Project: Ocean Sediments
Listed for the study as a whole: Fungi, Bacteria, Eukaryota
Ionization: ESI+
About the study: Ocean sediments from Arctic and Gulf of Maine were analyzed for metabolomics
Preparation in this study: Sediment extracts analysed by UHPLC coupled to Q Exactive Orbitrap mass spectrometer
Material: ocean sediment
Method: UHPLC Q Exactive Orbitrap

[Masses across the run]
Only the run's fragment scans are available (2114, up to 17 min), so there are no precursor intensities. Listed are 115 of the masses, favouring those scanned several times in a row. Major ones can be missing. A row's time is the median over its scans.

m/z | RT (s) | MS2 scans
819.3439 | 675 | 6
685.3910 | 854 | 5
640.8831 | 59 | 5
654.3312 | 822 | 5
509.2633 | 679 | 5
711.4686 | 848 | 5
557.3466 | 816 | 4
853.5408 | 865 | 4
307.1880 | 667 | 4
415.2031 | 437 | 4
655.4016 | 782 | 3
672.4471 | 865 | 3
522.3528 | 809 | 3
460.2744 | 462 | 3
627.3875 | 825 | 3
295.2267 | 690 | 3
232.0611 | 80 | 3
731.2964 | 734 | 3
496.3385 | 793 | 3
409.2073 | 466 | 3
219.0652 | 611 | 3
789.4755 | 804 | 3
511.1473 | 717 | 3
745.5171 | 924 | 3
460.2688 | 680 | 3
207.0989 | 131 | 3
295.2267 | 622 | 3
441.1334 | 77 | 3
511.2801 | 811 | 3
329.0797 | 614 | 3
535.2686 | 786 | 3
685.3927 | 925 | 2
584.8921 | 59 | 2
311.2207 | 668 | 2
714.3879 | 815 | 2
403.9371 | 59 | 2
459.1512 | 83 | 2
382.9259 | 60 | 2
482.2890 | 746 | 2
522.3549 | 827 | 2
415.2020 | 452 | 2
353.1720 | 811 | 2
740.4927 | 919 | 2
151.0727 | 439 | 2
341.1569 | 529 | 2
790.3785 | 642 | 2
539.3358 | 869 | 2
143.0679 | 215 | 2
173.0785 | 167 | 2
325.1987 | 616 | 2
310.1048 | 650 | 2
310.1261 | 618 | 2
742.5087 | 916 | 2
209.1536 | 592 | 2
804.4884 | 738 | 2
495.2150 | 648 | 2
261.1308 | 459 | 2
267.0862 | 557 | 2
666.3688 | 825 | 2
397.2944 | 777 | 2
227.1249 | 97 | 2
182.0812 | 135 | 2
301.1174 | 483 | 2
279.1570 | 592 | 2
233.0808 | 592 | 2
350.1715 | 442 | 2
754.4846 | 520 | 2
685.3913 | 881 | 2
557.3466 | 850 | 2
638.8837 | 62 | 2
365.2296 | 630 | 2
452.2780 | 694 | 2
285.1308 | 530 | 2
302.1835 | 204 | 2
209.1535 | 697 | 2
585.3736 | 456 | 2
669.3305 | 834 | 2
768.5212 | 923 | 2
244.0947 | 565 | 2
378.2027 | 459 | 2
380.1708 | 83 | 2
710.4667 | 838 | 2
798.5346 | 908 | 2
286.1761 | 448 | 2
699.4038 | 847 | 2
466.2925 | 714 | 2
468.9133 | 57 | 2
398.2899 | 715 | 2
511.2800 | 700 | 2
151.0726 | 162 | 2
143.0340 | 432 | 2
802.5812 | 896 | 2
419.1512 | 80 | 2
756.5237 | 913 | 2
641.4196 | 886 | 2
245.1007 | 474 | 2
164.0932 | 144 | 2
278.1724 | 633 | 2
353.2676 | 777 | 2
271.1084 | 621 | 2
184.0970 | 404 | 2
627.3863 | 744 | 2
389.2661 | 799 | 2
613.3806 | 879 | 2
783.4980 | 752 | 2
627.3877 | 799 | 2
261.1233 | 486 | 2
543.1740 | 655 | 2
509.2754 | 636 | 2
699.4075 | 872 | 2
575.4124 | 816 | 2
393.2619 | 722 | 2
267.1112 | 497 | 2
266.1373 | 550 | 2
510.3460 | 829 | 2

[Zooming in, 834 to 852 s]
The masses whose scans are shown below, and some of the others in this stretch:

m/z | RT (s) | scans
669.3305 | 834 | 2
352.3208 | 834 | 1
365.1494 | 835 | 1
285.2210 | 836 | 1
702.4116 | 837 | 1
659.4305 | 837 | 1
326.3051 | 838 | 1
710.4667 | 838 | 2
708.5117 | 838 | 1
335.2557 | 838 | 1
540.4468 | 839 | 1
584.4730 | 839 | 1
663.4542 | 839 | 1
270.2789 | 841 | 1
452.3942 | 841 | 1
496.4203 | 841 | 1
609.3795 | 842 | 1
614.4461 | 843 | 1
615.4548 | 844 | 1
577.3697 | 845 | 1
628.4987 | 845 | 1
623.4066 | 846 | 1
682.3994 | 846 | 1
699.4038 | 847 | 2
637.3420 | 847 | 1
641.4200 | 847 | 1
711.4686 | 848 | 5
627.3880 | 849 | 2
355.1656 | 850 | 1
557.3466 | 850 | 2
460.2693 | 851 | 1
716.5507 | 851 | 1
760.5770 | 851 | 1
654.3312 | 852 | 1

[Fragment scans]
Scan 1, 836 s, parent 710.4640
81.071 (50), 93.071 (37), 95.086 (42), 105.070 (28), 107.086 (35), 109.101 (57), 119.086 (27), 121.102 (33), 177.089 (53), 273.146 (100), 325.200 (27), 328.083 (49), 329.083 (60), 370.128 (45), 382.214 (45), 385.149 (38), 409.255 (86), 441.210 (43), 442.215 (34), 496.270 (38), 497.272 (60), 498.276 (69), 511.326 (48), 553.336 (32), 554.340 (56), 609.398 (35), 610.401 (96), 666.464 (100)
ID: By mass alone: 121.102 C9H13+, 119.086 C9H11+, 109.101 C8H13+, 107.086 C8H11+, 105.070 C8H9+, 95.086 C7H11+, 93.071 C7H9+, 81.071 C6H9+. No formula scored well. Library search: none.

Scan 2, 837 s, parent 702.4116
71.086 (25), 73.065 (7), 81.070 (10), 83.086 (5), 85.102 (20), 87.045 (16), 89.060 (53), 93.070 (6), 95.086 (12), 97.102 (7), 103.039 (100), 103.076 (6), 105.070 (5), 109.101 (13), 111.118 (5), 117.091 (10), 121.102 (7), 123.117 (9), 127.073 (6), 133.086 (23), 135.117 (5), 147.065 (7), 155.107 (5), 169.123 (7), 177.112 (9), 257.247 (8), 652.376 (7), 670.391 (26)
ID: By mass alone: 169.123 C10H17O2+, 155.107 C9H15O2+, 135.117 C10H15+, 133.086 C6H13O3+, 123.117 C9H15+, 121.102 C9H13+, 117.091 C6H13O2+, 109.101 C8H13+, 105.070 C8H9+, 103.076 C5H11O2+, 103.039 C4H7O3+, 97.102 C7H13+, 95.086 C7H11+, 93.070 C7H9+, 89.060 C4H9O2+, 87.045 C4H7O2+, 85.102 C6H13+, 81.070 C6H9+, 73.065 C4H9O+, 71.086 C5H11+. No formula scored well. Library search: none.

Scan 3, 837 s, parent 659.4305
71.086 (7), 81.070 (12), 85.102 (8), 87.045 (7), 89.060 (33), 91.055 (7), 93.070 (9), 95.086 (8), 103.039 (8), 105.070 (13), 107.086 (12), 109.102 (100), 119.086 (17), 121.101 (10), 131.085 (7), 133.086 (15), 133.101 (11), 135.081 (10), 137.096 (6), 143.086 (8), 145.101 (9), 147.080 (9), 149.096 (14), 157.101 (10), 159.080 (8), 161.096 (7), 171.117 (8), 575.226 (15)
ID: C42H58O6, [M+H]+: Fucoxanthin or an isomer (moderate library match). C1(C)(C)CC(O)CC2(C)OC12CC(=O)C(C)=CC=CC(C)=CC=CC=C(C)C=CC=C(C)C=C=C1C(C)(C)CC(OC(C)=O)CC1(C)O.
Fragment ions:
m/z 171.117 C13H15+
m/z 161.096 C11H13O+
m/z 159.080 C11H11O+
m/z 157.101 C12H13+
m/z 149.096 C10H13O+
m/z 147.080 C10H11O+
m/z 145.101 C11H13+
m/z 143.086 C11H11+
m/z 137.096 C9H13O+
m/z 135.081 C9H11O+
m/z 133.101 C10H13+
m/z 131.085 C10H11+
m/z 121.101 C9H13+
m/z 119.086 C9H11+
m/z 109.102 C8H13+
m/z 107.086 C8H11+
m/z 105.070 C8H9+
m/z 95.086 C7H11+
m/z 93.070 C7H9+
m/z 81.070 C6H9+

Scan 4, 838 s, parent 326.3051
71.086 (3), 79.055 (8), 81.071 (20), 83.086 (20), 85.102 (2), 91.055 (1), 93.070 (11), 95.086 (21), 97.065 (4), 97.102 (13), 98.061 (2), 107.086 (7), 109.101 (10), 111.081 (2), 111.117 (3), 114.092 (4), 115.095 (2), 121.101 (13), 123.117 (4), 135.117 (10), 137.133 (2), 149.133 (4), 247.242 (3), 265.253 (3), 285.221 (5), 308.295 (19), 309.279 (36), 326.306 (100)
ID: Tentatively the lipid NAE 18:1 (C20H39NO2, [M+H]+). (p = 0.52).
Fragment ions:
m/z 326.306 C20H40NO2+ (precursor)
m/z 309.279 C20H37O2+ (NH3 lost)
m/z 308.295 C20H38NO+ (H2O lost)
m/z 265.253 C18H33O+ (C2H7NO lost)
m/z 247.242 C18H31+
m/z 149.133 C11H17+
m/z 137.133 C10H17+ (C10H23NO2 lost)
m/z 135.117 C10H15+
m/z 123.117 C9H15+
m/z 121.101 C9H13+
m/z 114.092 C6H12NO+
m/z 111.117 C8H15+
m/z 111.081 C7H11O+
m/z 109.101 C8H13+
m/z 107.086 C8H11+
m/z 98.061 C5H8NO+
m/z 97.102 C7H13+
m/z 97.065 C6H9O+
m/z 95.086 C7H11+
m/z 93.070 C7H9+
m/z 91.055 C7H7+
m/z 85.102 C6H13+
m/z 83.086 C6H11+
m/z 81.071 C6H9+
m/z 79.055 C6H7+
m/z 71.086 C5H11+

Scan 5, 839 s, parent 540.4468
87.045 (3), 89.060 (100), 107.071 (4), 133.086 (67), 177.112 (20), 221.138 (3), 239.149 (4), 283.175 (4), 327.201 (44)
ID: [M+NH4]+ of C28H58O8; a weak lead is CCCCCCCCCCCCCCOCCOCCOCCOCCOCCOCCOCCO or something close to it. (p = 0.61).
Fragment ions:
m/z 327.201 C14H31O8+
m/z 239.149 C10H23O6+

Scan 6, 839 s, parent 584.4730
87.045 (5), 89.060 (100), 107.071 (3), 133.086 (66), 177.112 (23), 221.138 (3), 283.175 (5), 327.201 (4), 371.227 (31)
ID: [M+NH4]+ of C30H62O9; a weak lead is CCCCCCCCCCCCCCOCCOCCOCCOCCOCCOCCOCCOCCO or something close to it. (p = 0.60). Likely class: Organooxygen compounds.
Fragment ions:
m/z 371.227 C16H35O9+
m/z 283.175 C12H27O7+
m/z 177.112 C8H17O4+
m/z 133.086 C6H13O3+
m/z 89.060 C4H9O2+
m/z 87.045 C4H7O2+

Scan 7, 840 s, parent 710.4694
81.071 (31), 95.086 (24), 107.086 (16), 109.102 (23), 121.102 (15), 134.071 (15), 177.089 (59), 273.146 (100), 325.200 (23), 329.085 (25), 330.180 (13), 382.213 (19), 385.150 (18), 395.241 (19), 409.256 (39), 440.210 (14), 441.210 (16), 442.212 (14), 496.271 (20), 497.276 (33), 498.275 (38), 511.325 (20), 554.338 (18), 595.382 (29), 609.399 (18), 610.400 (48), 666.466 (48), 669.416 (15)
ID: By mass alone: 121.102 C9H13+, 109.102 C8H13+, 107.086 C8H11+. No formula scored well. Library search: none.

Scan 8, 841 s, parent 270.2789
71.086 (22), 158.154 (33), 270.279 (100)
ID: C17H36NO+; most likely C17H35NO as [M+H]+. No structure assigned. (p = 0.89).
Possible structures for C17H35NO [M+H]+ (probability):
N-octylnonanamide, CCCCCCCCNC(=O)CCCCCCCC: 12%
not listed: 88%
Fragment ions:
m/z 270.279 C17H36NO+ (precursor)
m/z 158.154 C9H20NO+ (C8H16 lost)
m/z 71.086 C5H11+ (C12H25NO lost)

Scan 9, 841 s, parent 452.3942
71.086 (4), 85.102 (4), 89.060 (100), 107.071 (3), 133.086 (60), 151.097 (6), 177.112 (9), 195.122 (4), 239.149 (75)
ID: Likely CCCCCCCCCCCCCCOCCOCCOCCOCCOCCO or a close isomer (C24H50O6, [M+NH4]+). (p = 0.75).
Fragment ions:
m/z 239.149 C10H23O6+
m/z 195.122 C8H19O5+
m/z 151.097 C6H15O4+
m/z 71.086 C5H11+

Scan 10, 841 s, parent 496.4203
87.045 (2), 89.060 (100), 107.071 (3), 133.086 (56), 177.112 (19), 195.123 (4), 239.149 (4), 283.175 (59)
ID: C26H58NO7+; most likely C26H54O7 as [M+NH4]+. No structure assigned. (p = 0.92).
Fragment ions:
m/z 283.175 C12H27O7+
m/z 195.123 C8H19O5+

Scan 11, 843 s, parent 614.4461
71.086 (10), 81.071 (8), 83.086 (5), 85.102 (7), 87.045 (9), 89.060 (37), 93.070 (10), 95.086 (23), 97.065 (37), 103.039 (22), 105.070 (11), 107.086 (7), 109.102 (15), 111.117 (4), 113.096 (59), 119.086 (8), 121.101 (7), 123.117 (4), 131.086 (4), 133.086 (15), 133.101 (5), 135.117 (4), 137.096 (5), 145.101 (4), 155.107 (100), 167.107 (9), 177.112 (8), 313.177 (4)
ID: By mass alone: 167.107 C10H15O2+, 155.107 C9H15O2+, 133.086 C6H13O3+, 121.101 C9H13+, 119.086 C9H11+, 113.096 C7H13O+, 109.102 C8H13+, 107.086 C8H11+, 105.070 C8H9+, 103.039 C4H7O3+, 97.065 C6H9O+, 95.086 C7H11+, 93.070 C7H9+, 89.060 C4H9O2+, 87.045 C4H7O2+, 85.102 C6H13+, 83.086 C6H11+, 71.086 C5H11+. Candidate ion formulas, none certain: C30H64NO11+, score 0.08. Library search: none.

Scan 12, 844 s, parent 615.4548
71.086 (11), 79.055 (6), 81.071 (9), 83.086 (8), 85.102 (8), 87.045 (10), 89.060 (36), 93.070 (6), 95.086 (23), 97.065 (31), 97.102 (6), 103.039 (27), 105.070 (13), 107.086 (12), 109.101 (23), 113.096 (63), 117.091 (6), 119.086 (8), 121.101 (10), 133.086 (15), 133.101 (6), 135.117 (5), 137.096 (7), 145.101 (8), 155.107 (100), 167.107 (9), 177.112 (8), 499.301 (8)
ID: By mass alone: 155.107 C9H15O2+, 145.101 C11H13+, 137.096 C9H13O+, 135.117 C10H15+, 133.101 C10H13+, 133.086 C6H13O3+, 121.101 C9H13+, 119.086 C9H11+, 117.091 C6H13O2+, 113.096 C7H13O+, 109.101 C8H13+, 107.086 C8H11+, 105.070 C8H9+, 103.039 C4H7O3+, 97.102 C7H13+, 97.065 C6H9O+, 95.086 C7H11+, 93.070 C7H9+, 89.060 C4H9O2+, 87.045 C4H7O2+, 85.102 C6H13+, 83.086 C6H11+, 81.071 C6H9+, 79.055 C6H7+. No formula scored well. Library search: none.

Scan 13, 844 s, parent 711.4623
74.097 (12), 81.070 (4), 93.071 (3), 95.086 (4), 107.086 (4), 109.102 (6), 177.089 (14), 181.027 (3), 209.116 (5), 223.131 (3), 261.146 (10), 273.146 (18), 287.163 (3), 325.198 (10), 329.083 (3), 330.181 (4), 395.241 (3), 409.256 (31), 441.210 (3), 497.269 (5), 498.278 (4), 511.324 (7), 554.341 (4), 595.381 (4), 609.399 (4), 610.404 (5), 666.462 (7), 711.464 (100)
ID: By mass alone: 109.102 C8H13+, 107.086 C8H11+, 95.086 C7H11+, 93.071 C7H9+, 81.070 C6H9+, 74.097 C4H12N+. No formula scored well. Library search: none.

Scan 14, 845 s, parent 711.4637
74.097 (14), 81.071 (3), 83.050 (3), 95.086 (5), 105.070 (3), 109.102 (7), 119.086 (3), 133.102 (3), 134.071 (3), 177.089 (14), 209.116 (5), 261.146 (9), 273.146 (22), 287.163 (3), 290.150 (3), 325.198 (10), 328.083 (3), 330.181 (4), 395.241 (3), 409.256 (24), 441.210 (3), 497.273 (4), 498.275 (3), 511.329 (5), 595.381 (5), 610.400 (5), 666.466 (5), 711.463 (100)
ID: By mass alone: 134.071 C7H8N3+, 133.102 C10H13+, 119.086 C9H11+, 109.102 C8H13+, 105.070 C8H9+, 95.086 C7H11+, 83.050 C5H7O+, 81.071 C6H9+, 74.097 C4H12N+. No formula scored well. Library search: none.

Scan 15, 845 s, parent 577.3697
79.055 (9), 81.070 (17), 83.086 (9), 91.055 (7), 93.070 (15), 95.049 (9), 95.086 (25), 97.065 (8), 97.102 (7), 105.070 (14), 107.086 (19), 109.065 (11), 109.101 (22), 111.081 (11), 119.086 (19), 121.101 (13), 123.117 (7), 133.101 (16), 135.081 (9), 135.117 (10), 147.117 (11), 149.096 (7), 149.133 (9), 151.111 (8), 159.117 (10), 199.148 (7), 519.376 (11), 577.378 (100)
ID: Candidate ion formulas, none certain: C28H53N2O10+, score 0.60. If C28H53N2O10+: assigned ions: 199.148 C15H19+, 159.117 C12H15+, 151.111 C10H15O+, 149.133 C11H17+, 149.096 C10H13O+, 147.117 C11H15+, 135.117 C10H15+, 135.081 C9H11O+, 133.101 C10H13+, 123.117 C9H15+, 121.101 C9H13+, 119.086 C9H11+, 111.081 C7H11O+, 109.101 C8H13+, 109.065 C7H9O+, 107.086 C8H11+, 105.070 C8H9+, 97.102 C7H13+, 97.065 C6H9O+, 95.086 C7H11+, 95.049 C6H7O+, 93.070 C7H9+, 91.055 C7H7+, 83.086 C6H11+, 81.070 C6H9+, 79.055 C6H7+. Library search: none.

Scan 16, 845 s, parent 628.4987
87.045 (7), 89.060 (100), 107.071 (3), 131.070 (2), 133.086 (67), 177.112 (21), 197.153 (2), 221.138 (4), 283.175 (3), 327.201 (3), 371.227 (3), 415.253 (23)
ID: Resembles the [M+NH4]+ spectrum of Polidocanol (CCCCCCCCCCCCOCCOCCOCCOCCOCCOCCOCCOCCOCCO, m/z 600.4681); the precursor differs by +C2H4. (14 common, 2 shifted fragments) That gives C32H66O10 ([M+NH4]+). The scaffold is a hypothesis.
Fragment ions:
m/z 415.253 C18H39O10+
m/z 371.227 C16H35O9+
m/z 327.201 C14H31O8+
m/z 221.138 C10H21O5+
m/z 177.112 C8H17O4+
m/z 133.086 C6H13O3+
m/z 131.070 C6H11O3+
m/z 107.071 C4H11O3+
m/z 89.060 C4H9O2+
m/z 87.045 C4H7O2+

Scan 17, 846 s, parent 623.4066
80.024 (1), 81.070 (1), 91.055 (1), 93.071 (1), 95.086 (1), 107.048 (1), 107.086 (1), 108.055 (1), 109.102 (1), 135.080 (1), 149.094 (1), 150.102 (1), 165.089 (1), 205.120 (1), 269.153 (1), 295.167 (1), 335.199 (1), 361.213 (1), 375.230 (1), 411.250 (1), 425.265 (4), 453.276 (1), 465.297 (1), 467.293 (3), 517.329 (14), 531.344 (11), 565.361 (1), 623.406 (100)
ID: By mass alone: 109.102 C8H13+, 107.086 C8H11+, 95.086 C7H11+, 81.070 C6H9+. No formula scored well. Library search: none.

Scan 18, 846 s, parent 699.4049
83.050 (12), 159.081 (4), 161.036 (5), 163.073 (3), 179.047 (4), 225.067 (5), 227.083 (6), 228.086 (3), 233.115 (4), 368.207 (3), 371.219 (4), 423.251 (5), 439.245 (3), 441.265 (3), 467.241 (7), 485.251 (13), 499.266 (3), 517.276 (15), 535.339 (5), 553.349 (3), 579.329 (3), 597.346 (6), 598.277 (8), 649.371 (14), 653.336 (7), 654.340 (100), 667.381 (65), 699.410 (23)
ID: Best ion formula, uncertain: C38H60NaO10+. A better scan would help confirm this.

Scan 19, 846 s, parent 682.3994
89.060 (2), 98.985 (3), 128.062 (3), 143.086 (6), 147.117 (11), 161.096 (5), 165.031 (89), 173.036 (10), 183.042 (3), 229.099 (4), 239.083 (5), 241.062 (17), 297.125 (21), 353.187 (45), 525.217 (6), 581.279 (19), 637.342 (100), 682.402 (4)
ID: Neutral losses: C2H7N to 637.342. By mass alone: 147.117 C11H15+, 143.086 C11H11+. Candidate ion formulas, none certain: C36H62NO7P2+, score 0.45. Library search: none.

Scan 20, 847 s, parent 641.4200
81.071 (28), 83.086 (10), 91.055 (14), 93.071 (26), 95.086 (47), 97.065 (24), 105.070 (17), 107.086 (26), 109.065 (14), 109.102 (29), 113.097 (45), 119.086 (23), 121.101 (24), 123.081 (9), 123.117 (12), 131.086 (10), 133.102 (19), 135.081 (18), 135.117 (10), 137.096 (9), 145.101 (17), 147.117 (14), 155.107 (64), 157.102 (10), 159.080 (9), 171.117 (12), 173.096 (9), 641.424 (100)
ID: [M+H]+ of C42H56O5; a weak lead is Crassostreaxanthin A acetate, CC(=O)CC1CC(C)C(C)(CC(=O)C(C)=CC=CC(C)=CC=CC=C(C)C=CC=C(C)C#CC2=C(C)CC(OC(C)=O)CC2(C)C)O1 or something close to it. (p = 0.52). Likely class: Prenol lipids.
Possible structures (probability):
Crassostreaxanthin A acetate, CC(=O)CC1CC(C)C(C)(CC(=O)C(C)=CC=CC(C)=CC=CC=C(C)C=CC=C(C)C#CC2=C(C)CC(OC(C)=O)CC2(C)C)O1 as [M+H]+: 39%
Fucoxanthin, CC(=O)OC1CC(C)(C)C(=C=CC(C)=CC=CC(C)=CC=CC=C(C)C=CC=C(C)C(=O)CC23OC2(C)CC(O)CC3(C)C)C(C)(O)C1 as [M+H-H2O]+: 16%
not listed: 45%
Fragment ions:
m/z 641.424 C42H57O5+ (precursor)
m/z 173.096 C12H13O+
m/z 171.117 C13H15+
m/z 159.080 C11H11O+
m/z 157.102 C12H13+
m/z 155.107 C9H15O2+
m/z 147.117 C11H15+
m/z 145.101 C11H13+
m/z 137.096 C9H13O+
m/z 135.117 C10H15+
m/z 135.081 C9H11O+
m/z 133.102 C10H13+
m/z 131.086 C10H11+
m/z 123.117 C9H15+
m/z 123.081 C8H11O+
m/z 121.101 C9H13+
m/z 119.086 C9H11+
m/z 113.097 C7H13O+
m/z 109.102 C8H13+
m/z 109.065 C7H9O+
m/z 107.086 C8H11+
m/z 105.070 C8H9+
m/z 97.065 C6H9O+
m/z 95.086 C7H11+
m/z 93.071 C7H9+
m/z 91.055 C7H7+
m/z 83.086 C6H11+
m/z 81.071 C6H9+

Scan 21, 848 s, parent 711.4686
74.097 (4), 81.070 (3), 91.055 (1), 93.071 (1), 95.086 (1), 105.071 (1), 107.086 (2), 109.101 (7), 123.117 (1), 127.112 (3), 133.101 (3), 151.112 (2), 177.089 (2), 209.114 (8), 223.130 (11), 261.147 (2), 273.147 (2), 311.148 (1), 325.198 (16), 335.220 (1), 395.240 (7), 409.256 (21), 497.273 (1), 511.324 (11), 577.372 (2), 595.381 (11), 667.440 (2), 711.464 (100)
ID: By mass alone: 151.112 C10H15O+, 133.101 C10H13+, 127.112 C8H15O+, 123.117 C9H15+, 109.101 C8H13+, 107.086 C8H11+, 105.071 C8H9+, 95.086 C7H11+, 93.071 C7H9+, 91.055 C7H7+, 81.070 C6H9+, 74.097 C4H12N+. No formula scored well. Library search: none.

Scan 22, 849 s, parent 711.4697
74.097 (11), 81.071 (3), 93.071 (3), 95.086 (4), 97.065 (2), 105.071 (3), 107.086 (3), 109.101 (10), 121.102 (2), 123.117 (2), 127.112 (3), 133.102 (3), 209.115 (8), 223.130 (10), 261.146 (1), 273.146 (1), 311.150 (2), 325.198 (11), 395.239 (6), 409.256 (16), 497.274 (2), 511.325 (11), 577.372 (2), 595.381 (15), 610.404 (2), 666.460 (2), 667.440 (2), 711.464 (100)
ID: By mass alone: 133.102 C10H13+, 127.112 C8H15O+, 123.117 C9H15+, 121.102 C9H13+, 109.101 C8H13+, 107.086 C8H11+, 105.071 C8H9+, 97.065 C6H9O+, 95.086 C7H11+, 74.097 C4H12N+. No formula scored well. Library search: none.

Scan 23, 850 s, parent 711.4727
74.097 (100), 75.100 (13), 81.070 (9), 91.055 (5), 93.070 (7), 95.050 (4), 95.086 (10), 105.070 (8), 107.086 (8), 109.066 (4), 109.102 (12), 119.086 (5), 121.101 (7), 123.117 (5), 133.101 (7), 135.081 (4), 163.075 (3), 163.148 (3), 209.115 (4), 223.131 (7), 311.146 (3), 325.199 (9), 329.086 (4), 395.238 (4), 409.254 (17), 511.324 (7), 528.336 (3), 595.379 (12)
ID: By mass alone: 133.101 C10H13+, 121.101 C9H13+, 119.086 C9H11+, 109.102 C8H13+, 107.086 C8H11+, 105.070 C8H9+, 95.086 C7H11+, 93.070 C7H9+, 91.055 C7H7+, 81.070 C6H9+, 74.097 C4H12N+. No formula scored well. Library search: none.

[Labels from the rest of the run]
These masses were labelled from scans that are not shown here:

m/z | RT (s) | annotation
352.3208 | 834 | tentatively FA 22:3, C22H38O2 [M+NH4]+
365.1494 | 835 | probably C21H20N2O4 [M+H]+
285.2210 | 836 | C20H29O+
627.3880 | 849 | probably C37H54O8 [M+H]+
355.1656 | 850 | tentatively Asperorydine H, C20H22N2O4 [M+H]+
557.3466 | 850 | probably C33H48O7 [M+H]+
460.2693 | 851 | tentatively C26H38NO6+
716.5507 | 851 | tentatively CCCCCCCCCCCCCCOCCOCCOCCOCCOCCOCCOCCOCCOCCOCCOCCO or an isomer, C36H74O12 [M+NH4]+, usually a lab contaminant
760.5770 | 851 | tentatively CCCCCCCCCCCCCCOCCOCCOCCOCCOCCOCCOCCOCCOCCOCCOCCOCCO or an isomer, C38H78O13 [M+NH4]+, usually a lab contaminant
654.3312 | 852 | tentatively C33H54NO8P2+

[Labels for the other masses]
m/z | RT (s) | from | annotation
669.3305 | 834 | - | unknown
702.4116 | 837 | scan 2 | unknown
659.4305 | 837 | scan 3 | tentatively Fucoxanthin or an isomer, C42H58O6 [M+H]+
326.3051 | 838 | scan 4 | tentatively NAE 18:1, C20H39NO2 [M+H]+
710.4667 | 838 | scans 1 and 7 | unknown
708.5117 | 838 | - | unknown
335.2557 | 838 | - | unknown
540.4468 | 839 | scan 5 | tentatively CCCCCCCCCCCCCCOCCOCCOCCOCCOCCOCCOCCO or an isomer, C28H58O8 [M+NH4]+, usually a lab contaminant
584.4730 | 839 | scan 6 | tentatively CCCCCCCCCCCCCCOCCOCCOCCOCCOCCOCCOCCOCCO or an isomer, C30H62O9 [M+NH4]+, usually a lab contaminant
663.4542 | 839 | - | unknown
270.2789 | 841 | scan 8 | probably C17H35NO [M+H]+
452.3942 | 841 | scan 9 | likely CCCCCCCCCCCCCCOCCOCCOCCOCCOCCO or an isomer, C24H50O6 [M+NH4]+, usually a lab contaminant
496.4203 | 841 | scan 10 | probably C26H54O7 [M+NH4]+, in a PEG-type series, so probably a contaminant
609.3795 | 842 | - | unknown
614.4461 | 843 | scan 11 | unknown
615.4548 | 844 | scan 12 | unknown
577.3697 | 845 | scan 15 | unknown
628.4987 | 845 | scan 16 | probably C32H66O10 [M+NH4]+, in a PEG-type series, so probably a contaminant
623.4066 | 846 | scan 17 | unknown
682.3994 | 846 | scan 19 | unknown
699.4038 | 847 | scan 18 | tentatively C38H60NaO10+
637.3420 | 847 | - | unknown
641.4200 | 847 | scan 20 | tentatively Crassostreaxanthin A acetate or an isomer, C42H56O5 [M+H]+
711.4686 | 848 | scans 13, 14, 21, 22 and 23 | unknown